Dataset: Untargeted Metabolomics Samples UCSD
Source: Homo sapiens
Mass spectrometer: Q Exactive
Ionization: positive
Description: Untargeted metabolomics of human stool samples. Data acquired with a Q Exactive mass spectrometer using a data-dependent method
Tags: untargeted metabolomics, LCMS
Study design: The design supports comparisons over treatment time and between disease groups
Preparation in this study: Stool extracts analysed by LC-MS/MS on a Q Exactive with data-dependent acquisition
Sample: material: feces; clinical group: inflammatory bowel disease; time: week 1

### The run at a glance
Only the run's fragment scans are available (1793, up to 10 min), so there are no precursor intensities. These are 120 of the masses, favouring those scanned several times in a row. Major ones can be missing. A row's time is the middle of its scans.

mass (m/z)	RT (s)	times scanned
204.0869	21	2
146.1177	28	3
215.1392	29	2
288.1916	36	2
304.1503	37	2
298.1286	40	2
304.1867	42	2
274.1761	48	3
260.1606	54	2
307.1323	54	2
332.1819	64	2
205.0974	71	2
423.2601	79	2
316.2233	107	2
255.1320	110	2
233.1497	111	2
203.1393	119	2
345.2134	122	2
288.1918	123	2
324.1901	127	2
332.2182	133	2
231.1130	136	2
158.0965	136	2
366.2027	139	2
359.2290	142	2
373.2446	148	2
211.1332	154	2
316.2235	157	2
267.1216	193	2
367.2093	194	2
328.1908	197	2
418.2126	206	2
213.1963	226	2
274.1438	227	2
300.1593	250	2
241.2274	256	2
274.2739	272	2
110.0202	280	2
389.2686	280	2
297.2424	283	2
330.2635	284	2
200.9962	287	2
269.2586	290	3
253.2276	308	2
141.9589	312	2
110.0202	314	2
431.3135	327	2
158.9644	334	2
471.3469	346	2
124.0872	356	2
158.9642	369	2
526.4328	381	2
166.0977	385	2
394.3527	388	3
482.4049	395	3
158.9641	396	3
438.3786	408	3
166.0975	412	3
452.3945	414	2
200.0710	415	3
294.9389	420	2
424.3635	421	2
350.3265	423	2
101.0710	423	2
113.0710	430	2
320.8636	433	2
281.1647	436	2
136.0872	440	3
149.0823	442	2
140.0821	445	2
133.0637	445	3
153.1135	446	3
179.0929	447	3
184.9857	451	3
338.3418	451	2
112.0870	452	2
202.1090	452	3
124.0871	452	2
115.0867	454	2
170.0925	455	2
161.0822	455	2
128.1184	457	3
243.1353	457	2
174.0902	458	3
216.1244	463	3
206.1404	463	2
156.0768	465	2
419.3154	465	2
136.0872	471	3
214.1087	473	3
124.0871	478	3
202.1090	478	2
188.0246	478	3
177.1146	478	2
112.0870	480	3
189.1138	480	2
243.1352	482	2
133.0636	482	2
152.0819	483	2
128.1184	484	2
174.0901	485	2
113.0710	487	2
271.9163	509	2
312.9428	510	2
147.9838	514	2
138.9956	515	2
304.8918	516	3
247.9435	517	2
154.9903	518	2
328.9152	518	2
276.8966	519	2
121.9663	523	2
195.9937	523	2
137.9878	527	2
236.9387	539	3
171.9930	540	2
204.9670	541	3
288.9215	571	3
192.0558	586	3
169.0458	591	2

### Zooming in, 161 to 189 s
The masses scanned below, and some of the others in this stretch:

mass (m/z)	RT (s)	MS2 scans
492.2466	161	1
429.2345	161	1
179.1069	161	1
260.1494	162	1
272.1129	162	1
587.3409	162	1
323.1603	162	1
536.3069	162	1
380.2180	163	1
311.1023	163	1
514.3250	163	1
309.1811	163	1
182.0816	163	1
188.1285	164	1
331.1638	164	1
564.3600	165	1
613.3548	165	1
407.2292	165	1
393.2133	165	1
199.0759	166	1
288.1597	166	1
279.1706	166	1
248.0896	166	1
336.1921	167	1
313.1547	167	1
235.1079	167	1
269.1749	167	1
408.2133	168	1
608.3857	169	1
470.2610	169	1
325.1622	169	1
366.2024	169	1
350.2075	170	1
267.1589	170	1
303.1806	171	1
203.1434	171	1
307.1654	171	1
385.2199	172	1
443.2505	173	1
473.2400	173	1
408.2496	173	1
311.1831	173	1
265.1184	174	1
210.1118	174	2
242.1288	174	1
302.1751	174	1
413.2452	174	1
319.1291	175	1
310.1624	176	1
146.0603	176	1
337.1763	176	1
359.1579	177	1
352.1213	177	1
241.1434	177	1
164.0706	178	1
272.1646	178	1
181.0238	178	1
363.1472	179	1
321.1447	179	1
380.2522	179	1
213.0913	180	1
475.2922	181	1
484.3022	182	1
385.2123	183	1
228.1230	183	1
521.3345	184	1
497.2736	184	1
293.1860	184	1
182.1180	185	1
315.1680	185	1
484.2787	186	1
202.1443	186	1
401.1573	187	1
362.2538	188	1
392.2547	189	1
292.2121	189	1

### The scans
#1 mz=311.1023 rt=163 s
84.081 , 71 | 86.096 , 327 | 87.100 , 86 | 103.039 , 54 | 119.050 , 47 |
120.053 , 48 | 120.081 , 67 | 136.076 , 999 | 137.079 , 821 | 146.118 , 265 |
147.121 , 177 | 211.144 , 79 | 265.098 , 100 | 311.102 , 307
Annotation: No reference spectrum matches. Formula: undetermined. Low-mass fragments fit 146.118 C7H16NO2+, 136.076 C8H10NO+, 120.081 C8H10N+, 103.039 C4H7O3+, 86.096 C5H12N+, 84.081 C5H10N+. Possible markers: 136.076 (tyrosine immonium), 86.096 (leucine or isoleucine immonium).

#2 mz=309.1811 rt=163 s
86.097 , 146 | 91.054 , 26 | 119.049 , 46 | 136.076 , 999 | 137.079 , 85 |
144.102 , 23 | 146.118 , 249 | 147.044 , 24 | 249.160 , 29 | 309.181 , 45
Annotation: Level 3: related to the [M+H]+ ion of H-Tyr-Leu-OH, CC(C)CC(NC(=O)C(N)Cc1ccc(O)cc1)C(=O)O, with +CH2 (+14.0157 Da). Formula C16H24N2O4, [M+H]+. Probably one more CH2 (methylated form or homolog); the site is not known.
Fragment ions: 86.097 = C5H12N+; 91.054 = C7H7+; 119.049 = C8H7O+; 136.076 = C8H10NO+; 144.102 = C7H14NO2+; 146.118 = C7H16NO2+; 147.044 = C9H7O2+; 249.160 = C14H21N2O2+ loss of C2H4O2; 309.181 = C16H25N2O4+ (precursor)

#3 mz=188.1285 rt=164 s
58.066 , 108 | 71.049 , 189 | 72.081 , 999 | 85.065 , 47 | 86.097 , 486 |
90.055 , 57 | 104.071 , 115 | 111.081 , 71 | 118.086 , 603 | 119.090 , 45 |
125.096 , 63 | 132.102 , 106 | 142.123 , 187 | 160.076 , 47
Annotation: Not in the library, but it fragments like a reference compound (CCCC(NC(=O)CC)C(=O)O) offset by +14.0157 = +CH2. Ion C9H18NO3+, neutral C9H17NO3. Most simply one more CH2 (methylated form or homolog), position undetermined. The formula is firmer than the structure.
Fragment ions: 58.066 = C3H8N+; 71.049 = C4H7O+; 72.081 = C4H10N+; 85.065 = C5H9O+; 86.097 = C5H12N+; 90.055 = C3H8NO2+ loss of C6H10O; 104.071 = C4H10NO2+ loss of C5H8O; 111.081 = C7H11O+ loss of C2H7NO2; 118.086 = C5H12NO2+ loss of C4H6O; 132.102 = C6H14NO2+ loss of C3H4O; 142.123 = C8H16NO+ loss of CH2O2

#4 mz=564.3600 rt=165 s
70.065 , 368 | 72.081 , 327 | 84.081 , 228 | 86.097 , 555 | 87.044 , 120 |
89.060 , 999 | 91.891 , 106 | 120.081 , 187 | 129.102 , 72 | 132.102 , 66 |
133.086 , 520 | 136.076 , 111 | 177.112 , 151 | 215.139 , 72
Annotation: Composition C24H54NO13+; not identified further. (p = 1.00).
Fragment ions: 87.044 = C4H7O2+; 89.060 = C4H9O2+; 133.086 = C6H13O3+; 177.112 = C8H17O4+

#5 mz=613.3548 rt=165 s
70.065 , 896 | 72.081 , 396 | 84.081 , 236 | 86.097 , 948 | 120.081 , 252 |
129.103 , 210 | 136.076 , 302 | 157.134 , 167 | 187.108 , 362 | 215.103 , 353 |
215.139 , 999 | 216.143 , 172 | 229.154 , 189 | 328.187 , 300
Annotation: Tentative composition C28H49N6O9+. (p = 0.69).
Fragment ions: 70.065 = C4H8N+; 72.081 = C4H10N+; 84.081 = C5H10N+; 86.097 = C5H12N+; 120.081 = C8H10N+; 129.103 = C6H13N2O+; 136.076 = C8H10NO+; 157.134 = C8H17N2O+; 187.108 = C8H15N2O3+; 215.103 = C9H15N2O4+; 215.139 = C10H19N2O3+; 229.154 = C11H21N2O3+; 328.187 = C15H26N3O5+

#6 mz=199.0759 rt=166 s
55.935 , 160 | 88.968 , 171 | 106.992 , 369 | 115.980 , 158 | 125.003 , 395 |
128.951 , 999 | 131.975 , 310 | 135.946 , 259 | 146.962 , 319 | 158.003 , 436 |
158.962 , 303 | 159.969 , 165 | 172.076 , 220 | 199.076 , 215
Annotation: Tentative composition C13H11O2+. This spectrum alone may not be enough to confirm it. Some main peaks are unassigned, so the spectrum may be mixed.

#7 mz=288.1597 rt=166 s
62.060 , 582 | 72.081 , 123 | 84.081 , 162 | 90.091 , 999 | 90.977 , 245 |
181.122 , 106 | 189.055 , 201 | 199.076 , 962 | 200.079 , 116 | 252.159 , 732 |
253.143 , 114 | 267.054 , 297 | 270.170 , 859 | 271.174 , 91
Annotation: Composition C17H22NO3+; not identified further. (p = 0.97).
Structure candidates, most likely first: galanthamine, COc1ccc2c3c1OC1CC(O)C=CC31CCN(C)C2 as [M+H]+: 0.10; 4-hydroxybutyl 4-phenylbenzoate, O=C(OCCCCO)c1ccc(-c2ccccc2)cc1 as [M+NH4]+: 0.03; other: 0.87
Fragment ions: 62.060 = C2H8NO+; 72.081 = C4H10N+; 84.081 = C5H10N+; 90.091 = C4H12NO+; 181.122 = C11H17O2+; 189.055 = C11H9O3+ loss of C6H13N; 199.076 = C13H11O2+ loss of C4H11NO

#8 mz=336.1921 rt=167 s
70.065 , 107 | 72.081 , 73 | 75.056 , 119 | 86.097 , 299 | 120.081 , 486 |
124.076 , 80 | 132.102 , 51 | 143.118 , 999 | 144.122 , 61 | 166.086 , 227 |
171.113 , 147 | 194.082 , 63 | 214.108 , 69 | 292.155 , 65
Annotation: Ion C17H26N3O4+, likely [M+H]+ of C17H25N3O4; structure open. (p = 0.97).
Structure candidates for C17H25N3O4 [M+H]+, most likely first: Gly-Ile-Phe, CCC(C)C(NC(=O)CN)C(=O)NC(Cc1ccccc1)C(=O)O: 0.49; Gly-Leu-Phe, CC(C)CC(NC(=O)CN)C(=O)NC(Cc1ccccc1)C(=O)O: 0.25; other: 0.26
Fragment ions: 70.065 = C4H8N+; 72.081 = C4H10N+; 75.056 = C2H7N2O+; 86.097 = C5H12N+; 120.081 = C8H10N+; 124.076 = C7H10NO+; 132.102 = C6H14NO2+; 143.118 = C7H15N2O+; 166.086 = C9H12NO2+; 171.113 = C8H15N2O2+; 194.082 = C10H12NO3+; 214.108 = C10H16NO4+; 292.155 = C16H22NO4+ loss of CH4N2

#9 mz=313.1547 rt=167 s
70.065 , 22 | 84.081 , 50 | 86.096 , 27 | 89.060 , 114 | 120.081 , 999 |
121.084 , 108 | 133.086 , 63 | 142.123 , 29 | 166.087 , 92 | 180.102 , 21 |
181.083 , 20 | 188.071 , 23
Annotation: Phe-Phe, NC(Cc1ccccc1)C(=O)NC(Cc1ccccc1)C(=O)O or a close isomer (C18H20N2O3, [M+H]+). (p = 0.91). Likely class: Carboxylic acids and derivatives.
Fragment ions: 84.081 = C5H10N+; 120.081 = C8H10N+; 166.087 = C9H12NO2+

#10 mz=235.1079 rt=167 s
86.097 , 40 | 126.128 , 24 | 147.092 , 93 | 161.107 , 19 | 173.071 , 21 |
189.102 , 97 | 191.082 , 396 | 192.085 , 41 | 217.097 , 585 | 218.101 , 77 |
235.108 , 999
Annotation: Composition C12H15N2O3+; not identified further. (p = 1.00).
Fragment ions: 147.092 = C9H11N2+ loss of C3H4O3; 189.102 = C11H13N2O+ loss of CH2O2; 191.082 = C10H11N2O2+ loss of C2H4O; 217.097 = C12H13N2O2+ loss of H2O; 235.108 = C12H15N2O3+ (precursor)

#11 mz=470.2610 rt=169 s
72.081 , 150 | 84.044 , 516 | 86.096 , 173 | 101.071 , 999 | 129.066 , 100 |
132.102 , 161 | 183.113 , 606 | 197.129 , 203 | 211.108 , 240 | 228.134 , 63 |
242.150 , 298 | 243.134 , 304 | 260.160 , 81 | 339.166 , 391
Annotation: Ion C21H36N5O7+, likely [M+H]+ of C21H35N5O7; structure open. (p = 0.96).
Fragment ions: 72.081 = C4H10N+; 84.044 = C4H6NO+; 86.096 = C5H12N+; 101.071 = C4H9N2O+; 129.066 = C5H9N2O2+; 132.102 = C6H14NO2+; 183.113 = C9H15N2O2+; 197.129 = C10H17N2O2+; 211.108 = C10H15N2O3+; 228.134 = C10H18N3O3+; 242.150 = C11H20N3O3+; 243.134 = C11H19N2O4+; 260.160 = C11H22N3O4+; 339.166 = C15H23N4O5+

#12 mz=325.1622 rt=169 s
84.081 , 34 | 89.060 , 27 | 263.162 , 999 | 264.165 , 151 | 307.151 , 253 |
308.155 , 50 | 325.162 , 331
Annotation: Ion C15H26NaO6+, likely [M+Na]+ of C15H26O6; structure open. (p = 0.98).
Fragment ions: 263.162 = C14H24NaO3+ loss of CH2O3; 307.151 = C15H24NaO5+ loss of H2O; 325.162 = C15H26NaO6+ (precursor)

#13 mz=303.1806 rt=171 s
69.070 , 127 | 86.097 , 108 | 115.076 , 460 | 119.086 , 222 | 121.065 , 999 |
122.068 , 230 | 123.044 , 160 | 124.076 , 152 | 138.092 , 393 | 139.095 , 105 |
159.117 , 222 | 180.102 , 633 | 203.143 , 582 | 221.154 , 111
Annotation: Comes out with scan 12, and together they fit one molecule, C15H26O6, as [M+Na]+ there and [M+H]+ here. Going by this scan only: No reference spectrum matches. Formula: undetermined. Low-mass fragments fit 138.092 C8H12NO+, 124.076 C7H10NO+, 115.076 C6H11O2+, 86.097 C5H12N+, 69.070 C5H9+.

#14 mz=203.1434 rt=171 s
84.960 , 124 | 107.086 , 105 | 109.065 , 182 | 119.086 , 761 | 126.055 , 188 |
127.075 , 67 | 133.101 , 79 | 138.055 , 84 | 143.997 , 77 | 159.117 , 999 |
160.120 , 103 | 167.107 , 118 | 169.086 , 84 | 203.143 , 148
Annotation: Composition C14H19O+; not identified further. (p = 0.98).
Fragment ions: 107.086 = C8H11+ loss of C6H8O; 109.065 = C7H9O+ loss of C7H10; 119.086 = C9H11+ loss of C5H8O; 133.101 = C10H13+ loss of C4H6O; 159.117 = C12H15+ loss of C2H4O; 203.143 = C14H19O+ (precursor)

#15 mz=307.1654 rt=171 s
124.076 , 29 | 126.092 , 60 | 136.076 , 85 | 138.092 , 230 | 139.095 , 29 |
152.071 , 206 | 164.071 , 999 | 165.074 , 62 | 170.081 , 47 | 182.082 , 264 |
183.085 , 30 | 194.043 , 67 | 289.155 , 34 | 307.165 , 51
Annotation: Composition C16H23N2O4+; not identified further. (p = 0.99).
Fragment ions: 126.092 = C7H12NO+; 136.076 = C8H10NO+; 138.092 = C8H12NO+; 152.071 = C8H10NO2+; 164.071 = C9H10NO2+; 170.081 = C8H12NO3+; 182.082 = C9H12NO3+; 307.165 = C16H23N2O4+ (precursor)

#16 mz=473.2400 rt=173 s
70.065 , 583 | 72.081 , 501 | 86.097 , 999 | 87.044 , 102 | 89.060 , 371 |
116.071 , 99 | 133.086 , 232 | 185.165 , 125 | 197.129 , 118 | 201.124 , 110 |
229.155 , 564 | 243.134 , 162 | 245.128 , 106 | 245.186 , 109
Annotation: Tentative composition C24H33N4O6+. This spectrum alone may not be enough to confirm it. (p = 0.61).
Fragment ions: 70.065 = C4H8N+; 72.081 = C4H10N+; 86.097 = C5H12N+; 87.044 = C4H7O2+; 116.071 = C5H10NO2+; 185.165 = C10H21N2O+; 197.129 = C10H17N2O2+; 201.124 = C9H17N2O3+; 229.155 = C11H21N2O3+; 243.134 = C11H19N2O4+; 245.128 = C14H17N2O2+; 245.186 = C12H25N2O3+

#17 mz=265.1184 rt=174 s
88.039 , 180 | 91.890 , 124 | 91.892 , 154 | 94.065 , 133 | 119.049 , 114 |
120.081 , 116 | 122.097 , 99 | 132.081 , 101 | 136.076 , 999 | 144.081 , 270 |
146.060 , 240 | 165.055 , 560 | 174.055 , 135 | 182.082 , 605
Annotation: Ion C13H17N2O4+, likely [M+H]+ of C13H16N2O4; structure open. (p = 0.81). Likely class: Carboxylic acids and derivatives.
Fragment ions: 88.039 = C3H6NO2+; 94.065 = C6H8N+; 119.049 = C8H7O+; 120.081 = C8H10N+; 122.097 = C8H12N+; 132.081 = C9H10N+; 136.076 = C8H10NO+; 144.081 = C10H10N+; 146.060 = C9H8NO+; 165.055 = C9H9O3+; 174.055 = C10H8NO2+ loss of C3H9NO2; 182.082 = C9H12NO3+ loss of C4H5NO

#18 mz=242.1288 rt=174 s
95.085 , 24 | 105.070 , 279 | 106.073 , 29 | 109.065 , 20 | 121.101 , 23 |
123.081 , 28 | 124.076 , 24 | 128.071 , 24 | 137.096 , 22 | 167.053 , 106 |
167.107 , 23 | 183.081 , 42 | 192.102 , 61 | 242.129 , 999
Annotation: Ion C14H16N3O+, likely [M+H]+ of C14H15N3O; structure open. (p = 0.80).
Fragment ions: 95.085 = C7H11+; 105.070 = C8H9+; 109.065 = C7H9O+; 121.101 = C9H13+; 123.081 = C8H11O+; 124.076 = C7H10NO+; 137.096 = C9H13O+; 183.081 = C13H11O+ loss of CH5N3; 242.129 = C14H16N3O+ (precursor)

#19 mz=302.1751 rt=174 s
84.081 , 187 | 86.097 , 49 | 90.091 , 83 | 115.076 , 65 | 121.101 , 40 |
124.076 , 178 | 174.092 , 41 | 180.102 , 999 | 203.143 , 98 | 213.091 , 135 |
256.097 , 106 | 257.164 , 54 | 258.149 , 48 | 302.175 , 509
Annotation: Composition C18H24NO3+; not identified further. (p = 0.94).
Fragment ions: 84.081 = C5H10N+; 86.097 = C5H12N+; 90.091 = C4H12NO+; 115.076 = C6H11O2+; 124.076 = C7H10NO+; 174.092 = C11H12NO+; 180.102 = C10H14NO2+; 203.143 = C14H19O+ loss of C4H5NO2; 213.091 = C14H13O2+ loss of C4H11NO; 258.149 = C16H20NO2+ loss of C2H4O; 302.175 = C18H24NO3+ (precursor)

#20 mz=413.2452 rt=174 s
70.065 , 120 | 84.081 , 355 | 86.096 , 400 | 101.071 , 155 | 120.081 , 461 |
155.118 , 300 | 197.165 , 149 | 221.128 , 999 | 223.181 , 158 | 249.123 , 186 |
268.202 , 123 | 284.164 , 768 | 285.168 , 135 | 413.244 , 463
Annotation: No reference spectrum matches. Formula: undetermined. Low-mass fragments fit 155.118 C8H15N2O+, 120.081 C8H10N+, 101.071 C4H9N2O+, 86.096 C5H12N+, 84.081 C5H10N+, 70.065 C4H8N+. Possible markers: 120.081 (phenylalanine immonium), 86.096 (leucine or isoleucine immonium), 84.081 (lysine or pipecolate immonium).

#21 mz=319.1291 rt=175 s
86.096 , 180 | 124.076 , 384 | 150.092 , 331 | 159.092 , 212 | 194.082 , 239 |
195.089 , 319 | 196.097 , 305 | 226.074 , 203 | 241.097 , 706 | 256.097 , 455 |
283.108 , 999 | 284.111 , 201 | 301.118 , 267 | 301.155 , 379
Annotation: Ion C16H19N2O5+, likely [M+H]+ of C16H18N2O5; structure open. (p = 0.91).
Structure candidates for C16H18N2O5 [M+H]+, most likely first: C=CC1=C(C)C(=O)NC1(O)C=C1NC(=O)C(CCC(=O)O)=C1C: 0.14; C=CC1=C(C)C(O)(C=C2NC(=O)C(CCC(=O)O)=C2C)NC1=O: 0.04; C=CC1=C(C)C(=O)NC1=CC1(O)NC(=O)C(CCC(=O)O)=C1C: 0.04; other: 0.78
Fragment ions: 86.096 = C5H12N+; 124.076 = C7H10NO+; 150.092 = C9H12NO+; 159.092 = C10H11N2+; 194.082 = C10H12NO3+; 195.089 = C10H13NO3+•; 196.097 = C10H14NO3+; 226.074 = C13H10N2O2+•; 241.097 = C14H13N2O2+ loss of C2H6O3; 256.097 = C15H14NO3+ loss of CH5NO2; 283.108 = C16H15N2O3+ loss of 2 H2O; 301.118 = C16H17N2O4+ loss of H2O

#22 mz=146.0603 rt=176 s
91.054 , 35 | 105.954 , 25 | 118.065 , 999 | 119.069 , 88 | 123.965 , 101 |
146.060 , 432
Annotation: Composition C9H8NO+; not identified further. (p = 1.00).
Fragment ions: 118.065 = C8H8N+ loss of CO; 146.060 = C9H8NO+ (precursor)

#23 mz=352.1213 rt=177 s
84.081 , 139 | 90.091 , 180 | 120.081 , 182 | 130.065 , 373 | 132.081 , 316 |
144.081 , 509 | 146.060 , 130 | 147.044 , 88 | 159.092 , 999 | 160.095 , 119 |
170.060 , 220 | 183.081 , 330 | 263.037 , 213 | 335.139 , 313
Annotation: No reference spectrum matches. Ranked ion formulas (unconfirmed): C20H19ClN3O+, score 0.72. If right, neutral C20H18ClN3O, [M+H]+. Assuming C20H19ClN3O+: fragment formulas: 263.037 C16H8ClN2+, 183.081 C13H11O+, 170.060 C11H8NO+, 159.092 C10H11N2+, 146.060 C9H8NO+, 144.081 C10H10N+, 132.081 C9H10N+, 130.065 C9H8N+, 120.081 C8H10N+, 90.091 C4H12NO+, 84.081 C5H10N+.

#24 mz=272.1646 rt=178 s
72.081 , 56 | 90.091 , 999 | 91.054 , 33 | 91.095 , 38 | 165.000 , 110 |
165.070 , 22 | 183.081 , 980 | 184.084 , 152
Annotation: Ion C17H22NO2+, likely [M+H]+ of C17H21NO2; structure open. (p = 0.95).
Structure candidates for C17H21NO2 [M+H]+, most likely first: CN(C)CCOC(c1ccccc1)c1ccccc1O (in silico): 0.17; other: 0.83
Fragment ions: 72.081 = C4H10N+; 90.091 = C4H12NO+; 183.081 = C13H11O+ loss of C4H11NO

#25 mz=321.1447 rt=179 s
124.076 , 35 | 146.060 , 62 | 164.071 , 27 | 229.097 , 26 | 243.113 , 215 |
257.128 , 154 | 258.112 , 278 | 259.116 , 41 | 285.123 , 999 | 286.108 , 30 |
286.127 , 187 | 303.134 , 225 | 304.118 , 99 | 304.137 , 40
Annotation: Ion C16H21N2O5+, likely [M+H]+ of C16H20N2O5; structure open. (p = 0.90).
Fragment ions: 146.060 = C9H8NO+; 243.113 = C14H15N2O2+ loss of C2H6O3; 257.128 = C15H17N2O2+ loss of CH2O2 + H2O; 258.112 = C15H16NO3+ loss of CH5NO2; 285.123 = C16H17N2O3+ loss of 2 H2O; 303.134 = C16H19N2O4+ loss of H2O; 304.118 = C16H18NO5+ loss of NH3

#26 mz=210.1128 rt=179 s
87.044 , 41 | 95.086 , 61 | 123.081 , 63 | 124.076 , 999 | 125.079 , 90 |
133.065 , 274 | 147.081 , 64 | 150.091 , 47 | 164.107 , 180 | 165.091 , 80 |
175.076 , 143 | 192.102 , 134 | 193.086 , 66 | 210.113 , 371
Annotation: Ion C11H16NO3+, likely [M+H]+ of C11H15NO3; structure open. (p = 0.75).
Fragment ions: 87.044 = C4H7O2+; 95.086 = C7H11+; 123.081 = C8H11O+ loss of C3H5NO2; 124.076 = C7H10NO+ loss of C4H6O2; 133.065 = C9H9O+ loss of C2H7NO2; 147.081 = C10H11O+ loss of CH5NO2; 150.091 = C9H12NO+ loss of C2H4O2; 164.107 = C10H14NO+ loss of CH2O2; 165.091 = C10H13O2+ loss of CH3NO; 175.076 = C11H11O2+ loss of H2O + NH3; 192.102 = C11H14NO2+ loss of H2O; 193.086 = C11H13O3+ loss of NH3; 210.113 = C11H16NO3+ (precursor)

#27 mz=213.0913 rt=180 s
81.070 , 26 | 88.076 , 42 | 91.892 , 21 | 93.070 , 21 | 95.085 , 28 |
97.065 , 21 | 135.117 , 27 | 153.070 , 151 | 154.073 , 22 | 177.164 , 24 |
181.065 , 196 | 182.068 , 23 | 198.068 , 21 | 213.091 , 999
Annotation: Composition C14H13O2+; not identified further. (p = 0.92).
Fragment ions: 81.070 = C6H9+; 93.070 = C7H9+; 97.065 = C6H9O+; 153.070 = C12H9+ loss of C2H4O2; 181.065 = C13H9O+ loss of CH4O; 198.068 = C13H10O2+•; 213.091 = C14H13O2+ (precursor)

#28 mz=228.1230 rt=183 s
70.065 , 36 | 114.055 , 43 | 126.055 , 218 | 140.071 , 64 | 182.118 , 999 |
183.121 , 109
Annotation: Ion C11H18NO4+, likely [M+H]+ of C11H17NO4; structure open. (p = 0.99).
Structure candidates for C11H17NO4 [M+H]+, most likely first: 2-(2,6-dioxopiperidin-1-yl)-4-methylpentanoic acid, CC(C)CC(C(=O)O)N1C(=O)CCCC1=O: 0.15; 2-(2,6-dioxopiperidin-1-yl)-3-methylpentanoic acid, CCC(C)C(C(=O)O)N1C(=O)CCCC1=O: 0.14; 2-(2,6-dioxopiperidin-1-yl)hexanoic acid, CCCCC(C(=O)O)N1C(=O)CCCC1=O: 0.08; other: 0.63
Fragment ions: 114.055 = C5H8NO2+; 126.055 = C6H8NO2+; 140.071 = C7H10NO2+ loss of C4H8O2; 182.118 = C10H16NO2+ loss of CH2O2

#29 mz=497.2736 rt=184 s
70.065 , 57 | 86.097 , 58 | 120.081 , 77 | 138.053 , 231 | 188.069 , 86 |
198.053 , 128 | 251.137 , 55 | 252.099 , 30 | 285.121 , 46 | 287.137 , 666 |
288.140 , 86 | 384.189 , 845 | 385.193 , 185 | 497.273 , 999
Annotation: Ion C25H38N4NaO5+, likely [M+Na]+ of C25H38N4O5; structure open. (p = 0.99). Likely class: Polypeptides.
Structure candidates for C25H38N4O5 [M+Na]+, most likely first: CCC(C)C(NC(=O)C1CCCN1C(=O)C(Cc1ccccc1)NC(=O)C(N)C(C)C)C(=O)O (in silico): 0.07; CC(C)CC(NC(=O)C1CCCN1C(=O)C(Cc1ccccc1)NC(=O)C(N)C(C)C)C(=O)O (in silico): 0.06; other: 0.87
Fragment ions: 70.065 = C4H8N+; 86.097 = C5H12N+; 120.081 = C8H10N+; 138.053 = C5H9NNaO2+; 188.069 = C9H11NNaO2+; 198.053 = C10H9NNaO2+; 251.137 = C11H20N2NaO3+; 285.121 = C14H18N2NaO3+; 287.137 = C14H20N2NaO3+; 384.189 = C19H27N3NaO4+; 497.273 = C25H38N4NaO5+ (precursor)

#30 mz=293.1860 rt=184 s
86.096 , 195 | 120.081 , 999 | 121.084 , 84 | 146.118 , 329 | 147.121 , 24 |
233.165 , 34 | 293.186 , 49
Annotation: Ion C16H25N2O3+, likely [M+H]+ of C16H24N2O3; structure open. (p = 0.99).
Structure candidates for C16H24N2O3 [M+H]+, most likely first: COC(=O)C(CC(C)C)NC(=O)C(N)Cc1ccccc1: 0.46; COC(=O)C(Cc1ccccc1)NC(=O)C(N)CC(C)C: 0.07; CCC(C)C(NC(=O)C(N)Cc1ccccc1)C(=O)OC (in silico): 0.03; other: 0.44
Fragment ions: 86.096 = C5H12N+; 120.081 = C8H10N+; 146.118 = C7H16NO2+; 293.186 = C16H25N2O3+ (precursor)

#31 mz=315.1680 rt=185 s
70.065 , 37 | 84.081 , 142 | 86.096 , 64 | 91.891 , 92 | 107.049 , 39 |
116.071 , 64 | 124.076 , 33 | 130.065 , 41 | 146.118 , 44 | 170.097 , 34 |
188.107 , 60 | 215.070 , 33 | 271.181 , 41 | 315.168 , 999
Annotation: Appears at about the same time as scan 30, and together they fit one molecule, C16H24N2O3, as [M+H]+ there and [M+Na]+ here. So this ion is probably C16H24N2NaO3+.
Fragment ions: 70.065 = C4H8N+; 84.081 = C5H10N+; 86.096 = C5H12N+; 107.049 = C7H7O+; 116.071 = C5H10NO2+; 124.076 = C7H10NO+; 130.065 = C9H8N+; 146.118 = C7H16NO2+; 170.097 = C12H12N+; 188.107 = C12H14NO+; 315.168 = C16H24N2NaO3+ (precursor)

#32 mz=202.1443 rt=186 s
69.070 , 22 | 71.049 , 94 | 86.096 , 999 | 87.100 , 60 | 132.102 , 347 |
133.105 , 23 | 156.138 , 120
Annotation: Ion C10H20NO3+, likely [M+H]+ of C10H19NO3; structure open. (p = 1.00).
Fragment ions: 71.049 = C4H7O+; 86.096 = C5H12N+; 132.102 = C6H14NO2+ loss of C4H6O; 156.138 = C9H18NO+ loss of CH2O2

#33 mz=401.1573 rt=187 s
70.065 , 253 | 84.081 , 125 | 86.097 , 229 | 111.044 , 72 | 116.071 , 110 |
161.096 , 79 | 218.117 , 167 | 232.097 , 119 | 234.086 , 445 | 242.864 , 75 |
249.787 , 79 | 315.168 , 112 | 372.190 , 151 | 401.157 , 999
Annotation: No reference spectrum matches. Formula: undetermined. Low-mass fragments fit 116.071 C5H10NO2+, 86.097 C5H12N+, 84.081 C5H10N+, 70.065 C4H8N+. Possible markers: 86.097 (leucine or isoleucine immonium), 84.081 (lysine or pipecolate immonium), 70.065 (proline immonium).

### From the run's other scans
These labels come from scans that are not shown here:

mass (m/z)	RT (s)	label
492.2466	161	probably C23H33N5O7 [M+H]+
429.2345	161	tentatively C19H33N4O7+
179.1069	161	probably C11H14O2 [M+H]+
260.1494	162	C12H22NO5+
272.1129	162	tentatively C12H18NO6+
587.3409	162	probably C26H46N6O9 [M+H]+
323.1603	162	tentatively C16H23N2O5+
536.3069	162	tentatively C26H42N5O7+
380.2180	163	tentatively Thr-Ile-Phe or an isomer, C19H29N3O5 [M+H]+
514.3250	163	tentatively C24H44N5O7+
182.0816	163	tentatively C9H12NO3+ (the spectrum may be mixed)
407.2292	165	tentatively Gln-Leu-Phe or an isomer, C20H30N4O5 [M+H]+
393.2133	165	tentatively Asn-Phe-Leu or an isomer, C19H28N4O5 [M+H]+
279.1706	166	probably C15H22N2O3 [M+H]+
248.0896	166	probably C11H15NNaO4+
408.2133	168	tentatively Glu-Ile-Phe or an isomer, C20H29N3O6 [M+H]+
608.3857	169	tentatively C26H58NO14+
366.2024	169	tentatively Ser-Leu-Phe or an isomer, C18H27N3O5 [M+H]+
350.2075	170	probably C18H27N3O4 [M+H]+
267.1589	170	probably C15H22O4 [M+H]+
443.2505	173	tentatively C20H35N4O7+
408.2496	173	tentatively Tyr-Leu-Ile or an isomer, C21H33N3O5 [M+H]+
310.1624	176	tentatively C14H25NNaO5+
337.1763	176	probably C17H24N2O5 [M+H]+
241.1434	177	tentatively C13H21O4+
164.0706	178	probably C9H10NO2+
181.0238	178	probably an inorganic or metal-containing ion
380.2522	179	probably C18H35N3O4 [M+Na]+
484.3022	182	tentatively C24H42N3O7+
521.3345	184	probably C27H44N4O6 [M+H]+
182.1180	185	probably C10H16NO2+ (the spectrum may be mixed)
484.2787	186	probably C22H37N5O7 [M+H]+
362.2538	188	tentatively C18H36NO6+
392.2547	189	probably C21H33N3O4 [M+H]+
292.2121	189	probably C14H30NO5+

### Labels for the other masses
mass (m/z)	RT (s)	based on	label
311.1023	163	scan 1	unknown
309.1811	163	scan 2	probably C16H24N2O4 [M+H]+
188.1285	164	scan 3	C9H18NO3+
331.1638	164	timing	probably [M+Na]+ of the molecule that gives 309.1811 (C16H24N2O4)
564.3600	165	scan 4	C24H54NO13+
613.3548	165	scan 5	tentatively C28H49N6O9+
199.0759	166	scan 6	tentatively C13H11O2+ (the spectrum may be mixed)
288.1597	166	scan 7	C17H22NO3+
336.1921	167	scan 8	probably C17H25N3O4 [M+H]+
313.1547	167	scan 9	Phe-Phe or an isomer, C18H20N2O3 [M+H]+
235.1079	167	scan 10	C12H15N2O3+
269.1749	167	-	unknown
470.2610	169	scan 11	probably C21H35N5O7 [M+H]+
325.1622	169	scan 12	probably C15H26O6 [M+Na]+
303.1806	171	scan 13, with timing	probably [M+H]+ of the molecule that gives 325.1622 (C15H26O6)
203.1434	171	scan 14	C14H19O+
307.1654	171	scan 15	C16H23N2O4+
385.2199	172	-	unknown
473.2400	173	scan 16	tentatively C24H33N4O6+
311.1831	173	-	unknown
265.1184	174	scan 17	probably C13H16N2O4 [M+H]+
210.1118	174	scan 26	probably C11H15NO3 [M+H]+
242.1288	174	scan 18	probably C14H15N3O [M+H]+
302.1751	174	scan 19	C18H24NO3+
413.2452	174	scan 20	unknown
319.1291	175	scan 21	probably C16H18N2O5 [M+H]+
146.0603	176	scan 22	C9H8NO+
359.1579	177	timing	probably [M+Na]+ of the molecule that gives 337.1763 (C17H24N2O5)
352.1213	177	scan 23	unknown
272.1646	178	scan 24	probably C17H21NO2 [M+H]+
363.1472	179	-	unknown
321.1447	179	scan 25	probably C16H20N2O5 [M+H]+
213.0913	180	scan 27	C14H13O2+
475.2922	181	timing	probably [M+H]+ of the molecule that gives 497.2736 (C25H38N4O5)
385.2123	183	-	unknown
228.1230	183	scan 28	probably C11H17NO4 [M+H]+
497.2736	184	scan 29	probably C25H38N4O5 [M+Na]+
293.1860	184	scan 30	probably C16H24N2O3 [M+H]+
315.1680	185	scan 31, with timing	probably [M+Na]+ of the molecule that gives 293.1860 (C16H24N2O3)
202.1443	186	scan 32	probably C10H19NO3 [M+H]+
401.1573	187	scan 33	unknown

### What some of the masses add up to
- At 163 s, 2 masses probably come from one molecule, C16H24N2O4: 309.1811 [M+H]+ and 331.1638 [M+Na]+.
- At 169 s, 2 masses probably come from one molecule, C15H26O6: 325.1622 [M+Na]+ and 303.1806 [M+H]+.
- At 176 s, 2 masses probably come from one molecule, C17H24N2O5: 337.1763 [M+H]+ and 359.1579 [M+Na]+.
- At 184 s, 2 masses probably come from one molecule, C25H38N4O5: 497.2736 [M+Na]+ and 475.2922 [M+H]+.
- At 184 s, 2 masses probably come from one molecule, C16H24N2O3: 293.1860 [M+H]+ and 315.1680 [M+Na]+.